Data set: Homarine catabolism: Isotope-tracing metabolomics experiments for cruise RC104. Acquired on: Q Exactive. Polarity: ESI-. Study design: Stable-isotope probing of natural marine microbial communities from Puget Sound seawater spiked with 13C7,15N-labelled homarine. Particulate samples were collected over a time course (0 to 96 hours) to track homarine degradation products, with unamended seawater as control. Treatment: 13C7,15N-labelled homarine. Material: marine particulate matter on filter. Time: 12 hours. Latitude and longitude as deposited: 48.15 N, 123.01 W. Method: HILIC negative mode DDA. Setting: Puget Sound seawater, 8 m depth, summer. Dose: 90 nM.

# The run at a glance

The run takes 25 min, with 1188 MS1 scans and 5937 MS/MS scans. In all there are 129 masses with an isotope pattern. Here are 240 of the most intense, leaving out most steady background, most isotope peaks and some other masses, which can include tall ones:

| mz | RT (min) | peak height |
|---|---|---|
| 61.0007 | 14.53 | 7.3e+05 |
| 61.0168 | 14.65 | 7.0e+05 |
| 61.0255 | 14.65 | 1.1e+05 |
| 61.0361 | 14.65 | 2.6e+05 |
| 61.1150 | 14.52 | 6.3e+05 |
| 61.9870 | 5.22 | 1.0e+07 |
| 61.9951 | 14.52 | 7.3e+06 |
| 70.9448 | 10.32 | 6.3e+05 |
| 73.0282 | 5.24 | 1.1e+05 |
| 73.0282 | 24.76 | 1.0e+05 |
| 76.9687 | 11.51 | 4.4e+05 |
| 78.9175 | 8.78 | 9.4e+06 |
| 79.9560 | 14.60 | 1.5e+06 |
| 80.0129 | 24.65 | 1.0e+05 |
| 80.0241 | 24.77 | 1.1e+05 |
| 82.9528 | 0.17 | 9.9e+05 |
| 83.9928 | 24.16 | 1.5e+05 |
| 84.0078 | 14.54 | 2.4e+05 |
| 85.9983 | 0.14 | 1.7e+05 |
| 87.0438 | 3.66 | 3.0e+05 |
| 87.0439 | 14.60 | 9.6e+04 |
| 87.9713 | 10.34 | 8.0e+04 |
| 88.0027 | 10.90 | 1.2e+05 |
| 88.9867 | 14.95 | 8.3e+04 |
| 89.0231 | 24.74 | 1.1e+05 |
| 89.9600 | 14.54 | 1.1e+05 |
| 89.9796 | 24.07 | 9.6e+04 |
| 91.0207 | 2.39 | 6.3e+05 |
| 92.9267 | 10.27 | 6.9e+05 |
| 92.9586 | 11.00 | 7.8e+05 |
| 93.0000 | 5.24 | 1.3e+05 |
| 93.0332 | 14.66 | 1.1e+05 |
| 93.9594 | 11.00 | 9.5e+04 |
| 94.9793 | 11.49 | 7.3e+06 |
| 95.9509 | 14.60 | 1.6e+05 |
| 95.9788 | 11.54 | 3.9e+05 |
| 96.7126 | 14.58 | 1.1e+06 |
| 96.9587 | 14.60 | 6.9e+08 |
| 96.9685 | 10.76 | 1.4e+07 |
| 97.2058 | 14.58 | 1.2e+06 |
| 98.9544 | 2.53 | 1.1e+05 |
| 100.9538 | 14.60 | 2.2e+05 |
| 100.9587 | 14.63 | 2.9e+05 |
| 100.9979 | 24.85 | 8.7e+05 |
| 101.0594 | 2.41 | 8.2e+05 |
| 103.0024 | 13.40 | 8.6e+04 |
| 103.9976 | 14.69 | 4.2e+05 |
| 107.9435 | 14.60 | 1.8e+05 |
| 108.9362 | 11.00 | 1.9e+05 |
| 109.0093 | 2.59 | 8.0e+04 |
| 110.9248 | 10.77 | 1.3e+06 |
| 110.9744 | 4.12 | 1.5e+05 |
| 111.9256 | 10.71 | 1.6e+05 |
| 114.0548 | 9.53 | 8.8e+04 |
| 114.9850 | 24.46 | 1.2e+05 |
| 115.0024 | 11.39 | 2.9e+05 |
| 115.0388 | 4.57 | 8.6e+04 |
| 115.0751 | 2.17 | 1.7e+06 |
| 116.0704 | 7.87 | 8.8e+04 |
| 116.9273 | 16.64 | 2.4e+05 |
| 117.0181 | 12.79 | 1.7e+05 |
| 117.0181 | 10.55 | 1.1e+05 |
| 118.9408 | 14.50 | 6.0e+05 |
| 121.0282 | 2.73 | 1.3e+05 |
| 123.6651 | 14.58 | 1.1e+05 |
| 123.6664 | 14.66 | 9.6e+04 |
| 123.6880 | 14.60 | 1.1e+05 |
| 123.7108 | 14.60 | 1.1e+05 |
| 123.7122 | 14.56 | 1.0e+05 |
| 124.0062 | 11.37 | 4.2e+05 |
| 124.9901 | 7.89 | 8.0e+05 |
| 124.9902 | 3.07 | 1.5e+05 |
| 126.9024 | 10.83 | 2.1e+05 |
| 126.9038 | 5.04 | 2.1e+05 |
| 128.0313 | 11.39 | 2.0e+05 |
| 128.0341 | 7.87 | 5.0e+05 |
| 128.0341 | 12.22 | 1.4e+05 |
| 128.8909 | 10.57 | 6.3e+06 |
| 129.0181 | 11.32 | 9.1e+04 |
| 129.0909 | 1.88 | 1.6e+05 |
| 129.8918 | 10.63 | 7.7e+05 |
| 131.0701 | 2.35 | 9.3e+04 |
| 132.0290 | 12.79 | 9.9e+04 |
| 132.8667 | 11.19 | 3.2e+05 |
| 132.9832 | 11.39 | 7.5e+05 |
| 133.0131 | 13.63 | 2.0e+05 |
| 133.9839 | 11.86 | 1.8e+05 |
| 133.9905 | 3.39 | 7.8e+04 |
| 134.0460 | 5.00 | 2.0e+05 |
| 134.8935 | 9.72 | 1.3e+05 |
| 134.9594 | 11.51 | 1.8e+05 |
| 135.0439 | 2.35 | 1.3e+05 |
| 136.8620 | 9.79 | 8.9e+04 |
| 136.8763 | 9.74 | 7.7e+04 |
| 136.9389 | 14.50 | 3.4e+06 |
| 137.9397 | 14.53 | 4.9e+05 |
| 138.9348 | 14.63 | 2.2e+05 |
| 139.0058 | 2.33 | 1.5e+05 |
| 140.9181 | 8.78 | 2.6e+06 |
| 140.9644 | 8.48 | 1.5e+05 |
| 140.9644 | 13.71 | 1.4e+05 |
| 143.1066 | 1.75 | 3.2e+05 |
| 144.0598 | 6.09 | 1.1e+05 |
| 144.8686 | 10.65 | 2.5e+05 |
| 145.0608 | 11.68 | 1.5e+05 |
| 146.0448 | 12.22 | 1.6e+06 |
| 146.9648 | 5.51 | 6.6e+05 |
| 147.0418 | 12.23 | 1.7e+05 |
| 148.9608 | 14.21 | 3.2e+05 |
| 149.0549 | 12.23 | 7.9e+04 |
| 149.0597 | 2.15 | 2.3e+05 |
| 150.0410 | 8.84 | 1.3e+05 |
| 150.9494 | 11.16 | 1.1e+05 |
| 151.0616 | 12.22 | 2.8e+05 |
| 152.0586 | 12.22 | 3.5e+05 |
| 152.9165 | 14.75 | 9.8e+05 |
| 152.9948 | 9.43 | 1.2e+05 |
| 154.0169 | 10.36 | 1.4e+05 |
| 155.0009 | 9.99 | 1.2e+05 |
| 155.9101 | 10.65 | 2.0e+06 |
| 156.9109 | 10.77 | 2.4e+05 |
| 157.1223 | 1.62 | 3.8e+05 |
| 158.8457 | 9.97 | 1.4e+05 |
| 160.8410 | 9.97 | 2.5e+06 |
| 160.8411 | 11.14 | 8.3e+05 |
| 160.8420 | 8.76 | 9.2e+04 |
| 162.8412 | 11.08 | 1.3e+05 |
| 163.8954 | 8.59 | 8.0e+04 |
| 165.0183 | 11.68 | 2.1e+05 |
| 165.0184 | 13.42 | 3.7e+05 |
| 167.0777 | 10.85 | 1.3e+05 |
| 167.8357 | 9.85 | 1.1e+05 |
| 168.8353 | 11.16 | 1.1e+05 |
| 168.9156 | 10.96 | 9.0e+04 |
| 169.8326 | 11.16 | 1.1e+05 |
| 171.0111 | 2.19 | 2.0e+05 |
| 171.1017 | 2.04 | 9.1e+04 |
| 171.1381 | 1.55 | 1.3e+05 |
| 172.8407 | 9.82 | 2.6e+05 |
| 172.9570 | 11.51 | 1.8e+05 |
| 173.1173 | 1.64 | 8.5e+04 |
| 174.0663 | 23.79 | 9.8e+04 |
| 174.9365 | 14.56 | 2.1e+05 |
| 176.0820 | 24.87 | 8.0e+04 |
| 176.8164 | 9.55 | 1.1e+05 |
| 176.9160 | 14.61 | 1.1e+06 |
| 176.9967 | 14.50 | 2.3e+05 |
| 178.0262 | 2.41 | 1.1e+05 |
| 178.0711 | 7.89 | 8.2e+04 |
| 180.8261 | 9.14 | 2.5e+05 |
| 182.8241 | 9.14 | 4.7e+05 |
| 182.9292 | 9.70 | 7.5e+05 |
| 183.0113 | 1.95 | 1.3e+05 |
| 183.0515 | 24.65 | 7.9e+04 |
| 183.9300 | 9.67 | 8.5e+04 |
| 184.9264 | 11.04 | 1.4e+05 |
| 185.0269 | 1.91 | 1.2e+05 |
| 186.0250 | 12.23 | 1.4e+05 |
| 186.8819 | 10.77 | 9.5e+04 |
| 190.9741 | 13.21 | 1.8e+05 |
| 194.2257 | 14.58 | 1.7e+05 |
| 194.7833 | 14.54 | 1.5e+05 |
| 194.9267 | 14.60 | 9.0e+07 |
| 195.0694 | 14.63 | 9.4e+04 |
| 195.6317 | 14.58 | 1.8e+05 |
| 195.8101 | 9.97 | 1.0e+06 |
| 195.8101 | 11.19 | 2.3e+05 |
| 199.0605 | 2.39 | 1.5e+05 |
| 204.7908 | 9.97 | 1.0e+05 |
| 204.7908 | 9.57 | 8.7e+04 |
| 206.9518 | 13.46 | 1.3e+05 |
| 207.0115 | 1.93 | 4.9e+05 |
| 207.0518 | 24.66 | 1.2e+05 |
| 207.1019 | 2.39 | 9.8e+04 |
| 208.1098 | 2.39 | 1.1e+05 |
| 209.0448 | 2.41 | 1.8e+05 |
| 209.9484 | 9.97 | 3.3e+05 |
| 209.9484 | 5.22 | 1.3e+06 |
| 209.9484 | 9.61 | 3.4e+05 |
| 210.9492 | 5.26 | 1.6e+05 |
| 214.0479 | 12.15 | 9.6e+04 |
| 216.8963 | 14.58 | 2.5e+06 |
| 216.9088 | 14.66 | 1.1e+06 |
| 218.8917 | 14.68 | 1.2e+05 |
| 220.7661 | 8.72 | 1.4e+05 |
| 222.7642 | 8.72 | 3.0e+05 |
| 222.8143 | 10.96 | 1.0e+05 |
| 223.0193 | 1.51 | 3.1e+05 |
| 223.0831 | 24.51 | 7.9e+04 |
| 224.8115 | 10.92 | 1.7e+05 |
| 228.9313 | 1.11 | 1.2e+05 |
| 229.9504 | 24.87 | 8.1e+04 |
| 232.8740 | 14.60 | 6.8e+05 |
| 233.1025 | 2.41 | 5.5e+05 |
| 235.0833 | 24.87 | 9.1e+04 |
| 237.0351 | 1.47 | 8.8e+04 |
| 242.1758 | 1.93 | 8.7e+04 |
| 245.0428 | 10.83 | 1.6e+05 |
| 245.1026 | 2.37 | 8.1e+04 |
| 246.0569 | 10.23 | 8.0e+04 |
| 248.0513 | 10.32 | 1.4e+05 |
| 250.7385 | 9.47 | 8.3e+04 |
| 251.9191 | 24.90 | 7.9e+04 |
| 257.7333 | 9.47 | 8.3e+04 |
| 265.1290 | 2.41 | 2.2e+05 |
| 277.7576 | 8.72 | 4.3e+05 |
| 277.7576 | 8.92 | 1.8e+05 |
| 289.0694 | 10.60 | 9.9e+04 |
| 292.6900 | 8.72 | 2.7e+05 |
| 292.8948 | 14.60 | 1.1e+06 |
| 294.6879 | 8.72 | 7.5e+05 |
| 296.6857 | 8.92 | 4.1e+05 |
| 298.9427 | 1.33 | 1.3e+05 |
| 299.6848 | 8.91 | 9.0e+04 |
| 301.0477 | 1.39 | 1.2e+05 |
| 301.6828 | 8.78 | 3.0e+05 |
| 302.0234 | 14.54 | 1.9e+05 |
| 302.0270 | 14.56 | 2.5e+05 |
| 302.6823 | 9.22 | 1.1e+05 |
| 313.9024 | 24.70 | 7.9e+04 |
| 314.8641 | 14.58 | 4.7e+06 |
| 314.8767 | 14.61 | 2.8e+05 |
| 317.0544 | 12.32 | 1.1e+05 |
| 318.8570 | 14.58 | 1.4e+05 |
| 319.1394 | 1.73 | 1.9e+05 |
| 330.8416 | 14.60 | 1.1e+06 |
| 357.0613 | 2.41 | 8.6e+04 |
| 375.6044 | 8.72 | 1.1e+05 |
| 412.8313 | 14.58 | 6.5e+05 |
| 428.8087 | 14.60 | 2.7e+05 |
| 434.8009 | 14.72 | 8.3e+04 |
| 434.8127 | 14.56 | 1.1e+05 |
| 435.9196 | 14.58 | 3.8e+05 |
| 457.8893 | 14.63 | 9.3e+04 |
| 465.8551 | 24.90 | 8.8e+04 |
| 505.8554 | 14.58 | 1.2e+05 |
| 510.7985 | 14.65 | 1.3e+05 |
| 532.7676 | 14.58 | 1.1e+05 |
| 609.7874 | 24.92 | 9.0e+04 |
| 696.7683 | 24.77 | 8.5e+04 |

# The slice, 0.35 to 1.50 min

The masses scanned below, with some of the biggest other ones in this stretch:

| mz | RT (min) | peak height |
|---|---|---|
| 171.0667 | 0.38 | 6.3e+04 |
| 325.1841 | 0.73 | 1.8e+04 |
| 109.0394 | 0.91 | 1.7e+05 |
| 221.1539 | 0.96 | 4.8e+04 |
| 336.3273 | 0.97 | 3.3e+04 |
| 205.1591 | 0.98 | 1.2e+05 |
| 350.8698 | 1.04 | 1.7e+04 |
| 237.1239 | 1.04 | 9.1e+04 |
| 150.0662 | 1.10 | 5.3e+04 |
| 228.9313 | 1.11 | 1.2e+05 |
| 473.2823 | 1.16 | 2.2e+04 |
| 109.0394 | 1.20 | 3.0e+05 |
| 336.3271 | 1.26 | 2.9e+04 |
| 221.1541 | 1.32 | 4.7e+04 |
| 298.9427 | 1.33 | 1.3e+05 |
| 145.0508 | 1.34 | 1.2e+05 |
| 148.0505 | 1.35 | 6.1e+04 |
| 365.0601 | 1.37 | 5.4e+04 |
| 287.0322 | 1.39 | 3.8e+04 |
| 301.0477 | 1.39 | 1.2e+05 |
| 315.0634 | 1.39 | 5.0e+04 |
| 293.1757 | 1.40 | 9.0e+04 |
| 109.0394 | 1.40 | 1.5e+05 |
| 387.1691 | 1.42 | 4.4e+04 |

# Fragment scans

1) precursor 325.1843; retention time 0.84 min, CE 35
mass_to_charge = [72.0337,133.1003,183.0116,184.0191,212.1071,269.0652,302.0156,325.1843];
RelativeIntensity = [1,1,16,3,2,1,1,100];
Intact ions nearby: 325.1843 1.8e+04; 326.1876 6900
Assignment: Composition C18H29O3S-; not identified further. A better scan would help confirm this.

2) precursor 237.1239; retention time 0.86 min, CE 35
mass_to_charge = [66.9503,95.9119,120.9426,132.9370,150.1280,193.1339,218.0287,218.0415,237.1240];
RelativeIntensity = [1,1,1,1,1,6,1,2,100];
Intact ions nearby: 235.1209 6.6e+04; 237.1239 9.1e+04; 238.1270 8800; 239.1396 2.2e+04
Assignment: Composition C12H17N2O3-; not identified further. A better scan would help confirm this.

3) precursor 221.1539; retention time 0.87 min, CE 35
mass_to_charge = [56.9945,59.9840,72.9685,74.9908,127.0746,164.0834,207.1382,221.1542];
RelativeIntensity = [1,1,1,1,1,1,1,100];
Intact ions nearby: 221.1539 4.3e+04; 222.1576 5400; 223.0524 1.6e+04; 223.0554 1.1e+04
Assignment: Best ion formula, uncertain: C14H21O2-. A better scan would help confirm this.

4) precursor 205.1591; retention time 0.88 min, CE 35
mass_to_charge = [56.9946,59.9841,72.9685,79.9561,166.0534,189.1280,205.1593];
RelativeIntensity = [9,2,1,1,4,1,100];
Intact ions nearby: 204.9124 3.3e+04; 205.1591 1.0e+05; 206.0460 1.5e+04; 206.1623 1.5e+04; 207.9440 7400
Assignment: Best ion formula, uncertain: C14H21O-. Possibly formed in the source.

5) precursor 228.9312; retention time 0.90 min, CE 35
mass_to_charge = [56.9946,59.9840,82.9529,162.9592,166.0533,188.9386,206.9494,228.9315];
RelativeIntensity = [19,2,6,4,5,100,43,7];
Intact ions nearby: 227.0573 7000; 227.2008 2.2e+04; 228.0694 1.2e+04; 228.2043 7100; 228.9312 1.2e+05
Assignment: Reads as inorganic or metal-containing ion.

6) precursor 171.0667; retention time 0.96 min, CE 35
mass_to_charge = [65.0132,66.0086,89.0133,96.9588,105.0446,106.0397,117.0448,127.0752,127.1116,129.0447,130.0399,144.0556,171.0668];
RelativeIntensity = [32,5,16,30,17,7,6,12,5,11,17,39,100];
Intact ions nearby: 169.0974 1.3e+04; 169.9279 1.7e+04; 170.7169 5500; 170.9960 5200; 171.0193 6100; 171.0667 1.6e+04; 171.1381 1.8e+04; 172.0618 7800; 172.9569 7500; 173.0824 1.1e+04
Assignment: Best ion formula, uncertain: C9H7N4-. Possibly formed in the source. The spectrum may be mixed.

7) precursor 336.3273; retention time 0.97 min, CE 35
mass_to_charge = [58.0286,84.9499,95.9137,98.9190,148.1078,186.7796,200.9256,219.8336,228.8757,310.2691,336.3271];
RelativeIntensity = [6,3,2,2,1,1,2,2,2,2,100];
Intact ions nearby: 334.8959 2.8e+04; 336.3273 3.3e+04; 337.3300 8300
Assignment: Best ion formula, uncertain: C22H42NO-. A better scan would help confirm this.

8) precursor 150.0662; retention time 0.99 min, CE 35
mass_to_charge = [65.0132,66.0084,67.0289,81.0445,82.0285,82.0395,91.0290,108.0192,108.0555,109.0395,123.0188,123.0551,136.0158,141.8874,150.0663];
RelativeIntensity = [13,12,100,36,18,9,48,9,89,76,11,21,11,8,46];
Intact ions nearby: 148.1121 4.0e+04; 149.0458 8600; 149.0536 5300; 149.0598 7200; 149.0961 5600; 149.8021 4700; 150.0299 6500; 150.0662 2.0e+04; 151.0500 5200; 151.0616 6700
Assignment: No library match. No confident formula. Losses from the precursor: HCN to 123.0551, C2H2O to 108.0555.

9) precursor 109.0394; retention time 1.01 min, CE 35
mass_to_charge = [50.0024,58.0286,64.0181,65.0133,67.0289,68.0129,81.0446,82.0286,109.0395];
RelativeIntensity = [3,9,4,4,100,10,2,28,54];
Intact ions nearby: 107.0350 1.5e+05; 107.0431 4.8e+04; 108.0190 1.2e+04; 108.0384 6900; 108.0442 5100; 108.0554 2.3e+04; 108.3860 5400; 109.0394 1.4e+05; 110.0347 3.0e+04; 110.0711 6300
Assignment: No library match. No confident formula. Losses from the precursor: HCN to 82.0286, C2H2O to 67.0289.

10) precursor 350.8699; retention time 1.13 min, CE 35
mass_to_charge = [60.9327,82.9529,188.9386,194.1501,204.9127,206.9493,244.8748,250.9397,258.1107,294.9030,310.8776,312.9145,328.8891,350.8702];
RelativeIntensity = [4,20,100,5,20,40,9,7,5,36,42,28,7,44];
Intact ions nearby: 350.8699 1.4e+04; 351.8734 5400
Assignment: Reads as inorganic or metal-containing ion.

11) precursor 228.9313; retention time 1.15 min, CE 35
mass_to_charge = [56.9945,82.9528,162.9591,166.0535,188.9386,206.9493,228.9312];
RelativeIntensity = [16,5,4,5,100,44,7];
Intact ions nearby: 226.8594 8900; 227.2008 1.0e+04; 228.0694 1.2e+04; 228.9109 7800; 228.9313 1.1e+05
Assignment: Reads as inorganic or metal-containing ion.

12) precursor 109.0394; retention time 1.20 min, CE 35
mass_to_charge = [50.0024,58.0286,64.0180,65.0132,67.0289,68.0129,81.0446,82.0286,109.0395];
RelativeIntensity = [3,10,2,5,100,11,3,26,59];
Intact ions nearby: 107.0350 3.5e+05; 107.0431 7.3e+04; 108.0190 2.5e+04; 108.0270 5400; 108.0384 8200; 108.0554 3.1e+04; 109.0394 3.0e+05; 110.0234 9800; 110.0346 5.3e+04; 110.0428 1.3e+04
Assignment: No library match. No confident formula. Losses from the precursor: HCN to 82.0286, C2H2O to 67.0289.

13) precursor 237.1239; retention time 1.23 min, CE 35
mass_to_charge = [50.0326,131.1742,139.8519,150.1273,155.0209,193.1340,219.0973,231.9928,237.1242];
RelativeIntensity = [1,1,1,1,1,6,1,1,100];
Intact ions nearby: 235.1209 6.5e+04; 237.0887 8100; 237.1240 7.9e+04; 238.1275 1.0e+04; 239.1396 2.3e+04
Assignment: Composition C12H17N2O3-; not identified further. A better scan would help confirm this.

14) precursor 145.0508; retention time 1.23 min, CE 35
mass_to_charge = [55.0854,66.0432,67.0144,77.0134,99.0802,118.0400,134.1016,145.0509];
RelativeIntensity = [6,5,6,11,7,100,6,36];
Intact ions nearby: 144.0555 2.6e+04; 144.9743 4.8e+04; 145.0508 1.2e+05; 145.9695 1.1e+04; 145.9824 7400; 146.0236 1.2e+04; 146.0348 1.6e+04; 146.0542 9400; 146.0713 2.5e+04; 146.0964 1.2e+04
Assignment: Best ion formula, uncertain: C6H9O4-. A better scan would help confirm this. Much of the strong signal is not assigned to this ion.

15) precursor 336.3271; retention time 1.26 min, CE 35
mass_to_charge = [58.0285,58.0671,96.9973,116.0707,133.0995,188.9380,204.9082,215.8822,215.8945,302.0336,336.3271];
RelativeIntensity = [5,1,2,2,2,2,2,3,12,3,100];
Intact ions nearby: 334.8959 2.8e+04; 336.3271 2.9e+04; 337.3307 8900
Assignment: Best ion formula, uncertain: C22H42NO-. A better scan would help confirm this.

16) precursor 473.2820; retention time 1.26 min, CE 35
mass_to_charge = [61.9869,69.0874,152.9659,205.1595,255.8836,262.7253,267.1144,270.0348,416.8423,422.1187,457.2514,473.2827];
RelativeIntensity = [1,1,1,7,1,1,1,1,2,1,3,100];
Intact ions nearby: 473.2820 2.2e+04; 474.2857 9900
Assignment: Composition C28H42O4P-; not identified further. A better scan would help confirm this.
Peak assignments: m/z 205.1595 C14H21O-; m/z 457.2514 C27H38O4P-; m/z 473.2827 C28H42O4P- precursor

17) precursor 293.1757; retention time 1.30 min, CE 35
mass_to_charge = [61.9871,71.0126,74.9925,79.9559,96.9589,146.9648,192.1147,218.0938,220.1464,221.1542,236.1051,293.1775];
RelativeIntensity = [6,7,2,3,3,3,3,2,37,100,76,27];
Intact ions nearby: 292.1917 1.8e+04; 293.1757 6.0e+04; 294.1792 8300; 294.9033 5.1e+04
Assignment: Composition C17H25O4-; not identified further. A better scan would help confirm this.

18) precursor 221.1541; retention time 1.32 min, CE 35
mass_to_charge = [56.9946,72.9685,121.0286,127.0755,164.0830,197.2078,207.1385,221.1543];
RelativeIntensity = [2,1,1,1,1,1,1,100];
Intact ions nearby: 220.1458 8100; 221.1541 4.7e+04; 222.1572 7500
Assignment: Best ion formula, uncertain: C14H21O2-. A better scan would help confirm this.

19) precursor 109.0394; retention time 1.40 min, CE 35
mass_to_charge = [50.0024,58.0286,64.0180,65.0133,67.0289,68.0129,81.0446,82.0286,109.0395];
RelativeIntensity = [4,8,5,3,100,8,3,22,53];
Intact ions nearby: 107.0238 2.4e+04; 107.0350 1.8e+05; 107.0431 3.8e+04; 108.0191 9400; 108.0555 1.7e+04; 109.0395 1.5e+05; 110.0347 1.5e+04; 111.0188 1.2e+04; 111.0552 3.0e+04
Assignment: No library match. No confident formula. Losses from the precursor: HCN to 82.0286, C2H2O to 67.0289.

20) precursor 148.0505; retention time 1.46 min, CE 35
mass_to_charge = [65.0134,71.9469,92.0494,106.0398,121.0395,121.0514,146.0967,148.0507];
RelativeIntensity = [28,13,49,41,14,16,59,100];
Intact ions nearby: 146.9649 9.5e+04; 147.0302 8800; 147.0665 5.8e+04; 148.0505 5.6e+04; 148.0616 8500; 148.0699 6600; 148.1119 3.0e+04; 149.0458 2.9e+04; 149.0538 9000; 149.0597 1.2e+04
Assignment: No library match. No confident formula. Losses from the precursor: HCN to 121.0395, C2H2O to 106.0398.

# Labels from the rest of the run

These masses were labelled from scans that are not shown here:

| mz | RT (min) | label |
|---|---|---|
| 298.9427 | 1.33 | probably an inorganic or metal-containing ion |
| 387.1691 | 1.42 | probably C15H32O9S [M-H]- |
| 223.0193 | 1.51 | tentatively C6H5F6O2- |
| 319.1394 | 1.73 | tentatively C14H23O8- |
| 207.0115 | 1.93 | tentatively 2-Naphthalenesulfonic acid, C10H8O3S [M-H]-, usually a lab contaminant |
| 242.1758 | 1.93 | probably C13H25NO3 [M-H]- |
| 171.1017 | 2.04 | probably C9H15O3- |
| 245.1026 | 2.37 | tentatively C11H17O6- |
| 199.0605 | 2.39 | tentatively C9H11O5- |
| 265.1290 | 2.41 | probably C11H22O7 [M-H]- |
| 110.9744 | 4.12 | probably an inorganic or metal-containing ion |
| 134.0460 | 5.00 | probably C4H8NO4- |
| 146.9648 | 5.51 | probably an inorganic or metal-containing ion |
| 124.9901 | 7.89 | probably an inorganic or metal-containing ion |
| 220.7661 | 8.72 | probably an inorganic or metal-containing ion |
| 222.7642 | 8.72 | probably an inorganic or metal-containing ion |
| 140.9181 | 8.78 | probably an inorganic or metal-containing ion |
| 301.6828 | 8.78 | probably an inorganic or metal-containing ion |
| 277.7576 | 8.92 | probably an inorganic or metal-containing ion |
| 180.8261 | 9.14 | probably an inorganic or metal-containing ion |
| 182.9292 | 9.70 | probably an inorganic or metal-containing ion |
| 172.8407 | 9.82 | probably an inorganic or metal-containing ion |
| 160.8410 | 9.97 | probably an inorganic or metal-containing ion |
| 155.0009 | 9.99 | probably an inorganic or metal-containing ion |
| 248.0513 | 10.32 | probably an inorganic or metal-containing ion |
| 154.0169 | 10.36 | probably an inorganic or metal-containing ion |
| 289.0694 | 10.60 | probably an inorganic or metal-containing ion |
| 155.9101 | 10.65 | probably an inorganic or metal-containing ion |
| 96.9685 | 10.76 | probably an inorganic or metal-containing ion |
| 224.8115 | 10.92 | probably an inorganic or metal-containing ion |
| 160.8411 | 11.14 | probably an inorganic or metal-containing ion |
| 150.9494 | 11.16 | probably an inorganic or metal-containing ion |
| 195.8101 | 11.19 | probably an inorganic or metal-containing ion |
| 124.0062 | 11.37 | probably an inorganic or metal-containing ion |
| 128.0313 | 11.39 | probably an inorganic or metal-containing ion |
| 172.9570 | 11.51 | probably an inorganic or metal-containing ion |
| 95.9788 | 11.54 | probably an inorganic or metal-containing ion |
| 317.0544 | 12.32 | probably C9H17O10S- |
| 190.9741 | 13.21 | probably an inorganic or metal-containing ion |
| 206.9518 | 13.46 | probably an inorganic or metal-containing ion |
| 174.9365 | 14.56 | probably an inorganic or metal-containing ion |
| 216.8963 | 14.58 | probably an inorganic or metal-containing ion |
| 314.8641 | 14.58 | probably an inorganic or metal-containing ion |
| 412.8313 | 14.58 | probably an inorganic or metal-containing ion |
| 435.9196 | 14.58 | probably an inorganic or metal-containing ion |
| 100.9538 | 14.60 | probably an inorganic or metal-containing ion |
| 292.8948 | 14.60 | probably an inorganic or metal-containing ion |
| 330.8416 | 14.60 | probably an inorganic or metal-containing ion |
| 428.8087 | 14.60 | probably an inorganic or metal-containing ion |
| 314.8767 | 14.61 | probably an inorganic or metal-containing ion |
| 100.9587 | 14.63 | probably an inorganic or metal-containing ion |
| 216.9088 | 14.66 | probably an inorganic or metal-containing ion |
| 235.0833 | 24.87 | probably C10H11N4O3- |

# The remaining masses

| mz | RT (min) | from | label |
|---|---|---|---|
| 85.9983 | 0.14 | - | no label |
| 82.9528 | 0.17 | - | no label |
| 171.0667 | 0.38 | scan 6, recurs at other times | tentatively C9H7N4- (the spectrum may be mixed) (perhaps background, or a peak's tail) |
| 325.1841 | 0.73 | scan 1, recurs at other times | probably C18H29O3S- (perhaps background, or a peak's tail) |
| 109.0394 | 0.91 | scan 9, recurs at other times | no label (perhaps background, or a peak's tail) |
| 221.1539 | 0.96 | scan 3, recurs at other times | tentatively C14H21O2- (perhaps background, or a peak's tail) |
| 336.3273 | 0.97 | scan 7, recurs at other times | tentatively C22H42NO- (perhaps background, or a peak's tail) |
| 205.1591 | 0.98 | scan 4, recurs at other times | tentatively C14H21O- (perhaps background, or a peak's tail) |
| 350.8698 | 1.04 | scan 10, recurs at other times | probably an inorganic or metal-containing ion (perhaps background, or a peak's tail) |
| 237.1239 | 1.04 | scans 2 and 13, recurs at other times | probably C12H17N2O3- (perhaps background, or a peak's tail) |
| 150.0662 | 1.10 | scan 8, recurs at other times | no label (perhaps background, or a peak's tail) |
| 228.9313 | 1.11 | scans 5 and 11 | probably an inorganic or metal-containing ion |
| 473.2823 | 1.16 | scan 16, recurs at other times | probably C28H42O4P- (perhaps background, or a peak's tail) |
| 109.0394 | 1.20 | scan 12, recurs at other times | no label (perhaps background, or a peak's tail) |
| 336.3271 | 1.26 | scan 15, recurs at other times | tentatively C22H42NO- (perhaps background, or a peak's tail) |
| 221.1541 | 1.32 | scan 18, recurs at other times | tentatively C14H21O2- (perhaps background, or a peak's tail) |
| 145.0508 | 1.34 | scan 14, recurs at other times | tentatively C6H9O4- (the spectrum may be mixed) (perhaps background, or a peak's tail) |
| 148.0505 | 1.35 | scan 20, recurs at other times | no label (perhaps background, or a peak's tail) |
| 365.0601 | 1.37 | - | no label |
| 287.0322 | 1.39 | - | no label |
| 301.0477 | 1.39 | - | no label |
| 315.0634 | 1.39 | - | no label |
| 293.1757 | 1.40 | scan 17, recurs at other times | probably C17H25O4- (perhaps background, or a peak's tail) |
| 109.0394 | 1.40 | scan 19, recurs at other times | no label (perhaps background, or a peak's tail) |
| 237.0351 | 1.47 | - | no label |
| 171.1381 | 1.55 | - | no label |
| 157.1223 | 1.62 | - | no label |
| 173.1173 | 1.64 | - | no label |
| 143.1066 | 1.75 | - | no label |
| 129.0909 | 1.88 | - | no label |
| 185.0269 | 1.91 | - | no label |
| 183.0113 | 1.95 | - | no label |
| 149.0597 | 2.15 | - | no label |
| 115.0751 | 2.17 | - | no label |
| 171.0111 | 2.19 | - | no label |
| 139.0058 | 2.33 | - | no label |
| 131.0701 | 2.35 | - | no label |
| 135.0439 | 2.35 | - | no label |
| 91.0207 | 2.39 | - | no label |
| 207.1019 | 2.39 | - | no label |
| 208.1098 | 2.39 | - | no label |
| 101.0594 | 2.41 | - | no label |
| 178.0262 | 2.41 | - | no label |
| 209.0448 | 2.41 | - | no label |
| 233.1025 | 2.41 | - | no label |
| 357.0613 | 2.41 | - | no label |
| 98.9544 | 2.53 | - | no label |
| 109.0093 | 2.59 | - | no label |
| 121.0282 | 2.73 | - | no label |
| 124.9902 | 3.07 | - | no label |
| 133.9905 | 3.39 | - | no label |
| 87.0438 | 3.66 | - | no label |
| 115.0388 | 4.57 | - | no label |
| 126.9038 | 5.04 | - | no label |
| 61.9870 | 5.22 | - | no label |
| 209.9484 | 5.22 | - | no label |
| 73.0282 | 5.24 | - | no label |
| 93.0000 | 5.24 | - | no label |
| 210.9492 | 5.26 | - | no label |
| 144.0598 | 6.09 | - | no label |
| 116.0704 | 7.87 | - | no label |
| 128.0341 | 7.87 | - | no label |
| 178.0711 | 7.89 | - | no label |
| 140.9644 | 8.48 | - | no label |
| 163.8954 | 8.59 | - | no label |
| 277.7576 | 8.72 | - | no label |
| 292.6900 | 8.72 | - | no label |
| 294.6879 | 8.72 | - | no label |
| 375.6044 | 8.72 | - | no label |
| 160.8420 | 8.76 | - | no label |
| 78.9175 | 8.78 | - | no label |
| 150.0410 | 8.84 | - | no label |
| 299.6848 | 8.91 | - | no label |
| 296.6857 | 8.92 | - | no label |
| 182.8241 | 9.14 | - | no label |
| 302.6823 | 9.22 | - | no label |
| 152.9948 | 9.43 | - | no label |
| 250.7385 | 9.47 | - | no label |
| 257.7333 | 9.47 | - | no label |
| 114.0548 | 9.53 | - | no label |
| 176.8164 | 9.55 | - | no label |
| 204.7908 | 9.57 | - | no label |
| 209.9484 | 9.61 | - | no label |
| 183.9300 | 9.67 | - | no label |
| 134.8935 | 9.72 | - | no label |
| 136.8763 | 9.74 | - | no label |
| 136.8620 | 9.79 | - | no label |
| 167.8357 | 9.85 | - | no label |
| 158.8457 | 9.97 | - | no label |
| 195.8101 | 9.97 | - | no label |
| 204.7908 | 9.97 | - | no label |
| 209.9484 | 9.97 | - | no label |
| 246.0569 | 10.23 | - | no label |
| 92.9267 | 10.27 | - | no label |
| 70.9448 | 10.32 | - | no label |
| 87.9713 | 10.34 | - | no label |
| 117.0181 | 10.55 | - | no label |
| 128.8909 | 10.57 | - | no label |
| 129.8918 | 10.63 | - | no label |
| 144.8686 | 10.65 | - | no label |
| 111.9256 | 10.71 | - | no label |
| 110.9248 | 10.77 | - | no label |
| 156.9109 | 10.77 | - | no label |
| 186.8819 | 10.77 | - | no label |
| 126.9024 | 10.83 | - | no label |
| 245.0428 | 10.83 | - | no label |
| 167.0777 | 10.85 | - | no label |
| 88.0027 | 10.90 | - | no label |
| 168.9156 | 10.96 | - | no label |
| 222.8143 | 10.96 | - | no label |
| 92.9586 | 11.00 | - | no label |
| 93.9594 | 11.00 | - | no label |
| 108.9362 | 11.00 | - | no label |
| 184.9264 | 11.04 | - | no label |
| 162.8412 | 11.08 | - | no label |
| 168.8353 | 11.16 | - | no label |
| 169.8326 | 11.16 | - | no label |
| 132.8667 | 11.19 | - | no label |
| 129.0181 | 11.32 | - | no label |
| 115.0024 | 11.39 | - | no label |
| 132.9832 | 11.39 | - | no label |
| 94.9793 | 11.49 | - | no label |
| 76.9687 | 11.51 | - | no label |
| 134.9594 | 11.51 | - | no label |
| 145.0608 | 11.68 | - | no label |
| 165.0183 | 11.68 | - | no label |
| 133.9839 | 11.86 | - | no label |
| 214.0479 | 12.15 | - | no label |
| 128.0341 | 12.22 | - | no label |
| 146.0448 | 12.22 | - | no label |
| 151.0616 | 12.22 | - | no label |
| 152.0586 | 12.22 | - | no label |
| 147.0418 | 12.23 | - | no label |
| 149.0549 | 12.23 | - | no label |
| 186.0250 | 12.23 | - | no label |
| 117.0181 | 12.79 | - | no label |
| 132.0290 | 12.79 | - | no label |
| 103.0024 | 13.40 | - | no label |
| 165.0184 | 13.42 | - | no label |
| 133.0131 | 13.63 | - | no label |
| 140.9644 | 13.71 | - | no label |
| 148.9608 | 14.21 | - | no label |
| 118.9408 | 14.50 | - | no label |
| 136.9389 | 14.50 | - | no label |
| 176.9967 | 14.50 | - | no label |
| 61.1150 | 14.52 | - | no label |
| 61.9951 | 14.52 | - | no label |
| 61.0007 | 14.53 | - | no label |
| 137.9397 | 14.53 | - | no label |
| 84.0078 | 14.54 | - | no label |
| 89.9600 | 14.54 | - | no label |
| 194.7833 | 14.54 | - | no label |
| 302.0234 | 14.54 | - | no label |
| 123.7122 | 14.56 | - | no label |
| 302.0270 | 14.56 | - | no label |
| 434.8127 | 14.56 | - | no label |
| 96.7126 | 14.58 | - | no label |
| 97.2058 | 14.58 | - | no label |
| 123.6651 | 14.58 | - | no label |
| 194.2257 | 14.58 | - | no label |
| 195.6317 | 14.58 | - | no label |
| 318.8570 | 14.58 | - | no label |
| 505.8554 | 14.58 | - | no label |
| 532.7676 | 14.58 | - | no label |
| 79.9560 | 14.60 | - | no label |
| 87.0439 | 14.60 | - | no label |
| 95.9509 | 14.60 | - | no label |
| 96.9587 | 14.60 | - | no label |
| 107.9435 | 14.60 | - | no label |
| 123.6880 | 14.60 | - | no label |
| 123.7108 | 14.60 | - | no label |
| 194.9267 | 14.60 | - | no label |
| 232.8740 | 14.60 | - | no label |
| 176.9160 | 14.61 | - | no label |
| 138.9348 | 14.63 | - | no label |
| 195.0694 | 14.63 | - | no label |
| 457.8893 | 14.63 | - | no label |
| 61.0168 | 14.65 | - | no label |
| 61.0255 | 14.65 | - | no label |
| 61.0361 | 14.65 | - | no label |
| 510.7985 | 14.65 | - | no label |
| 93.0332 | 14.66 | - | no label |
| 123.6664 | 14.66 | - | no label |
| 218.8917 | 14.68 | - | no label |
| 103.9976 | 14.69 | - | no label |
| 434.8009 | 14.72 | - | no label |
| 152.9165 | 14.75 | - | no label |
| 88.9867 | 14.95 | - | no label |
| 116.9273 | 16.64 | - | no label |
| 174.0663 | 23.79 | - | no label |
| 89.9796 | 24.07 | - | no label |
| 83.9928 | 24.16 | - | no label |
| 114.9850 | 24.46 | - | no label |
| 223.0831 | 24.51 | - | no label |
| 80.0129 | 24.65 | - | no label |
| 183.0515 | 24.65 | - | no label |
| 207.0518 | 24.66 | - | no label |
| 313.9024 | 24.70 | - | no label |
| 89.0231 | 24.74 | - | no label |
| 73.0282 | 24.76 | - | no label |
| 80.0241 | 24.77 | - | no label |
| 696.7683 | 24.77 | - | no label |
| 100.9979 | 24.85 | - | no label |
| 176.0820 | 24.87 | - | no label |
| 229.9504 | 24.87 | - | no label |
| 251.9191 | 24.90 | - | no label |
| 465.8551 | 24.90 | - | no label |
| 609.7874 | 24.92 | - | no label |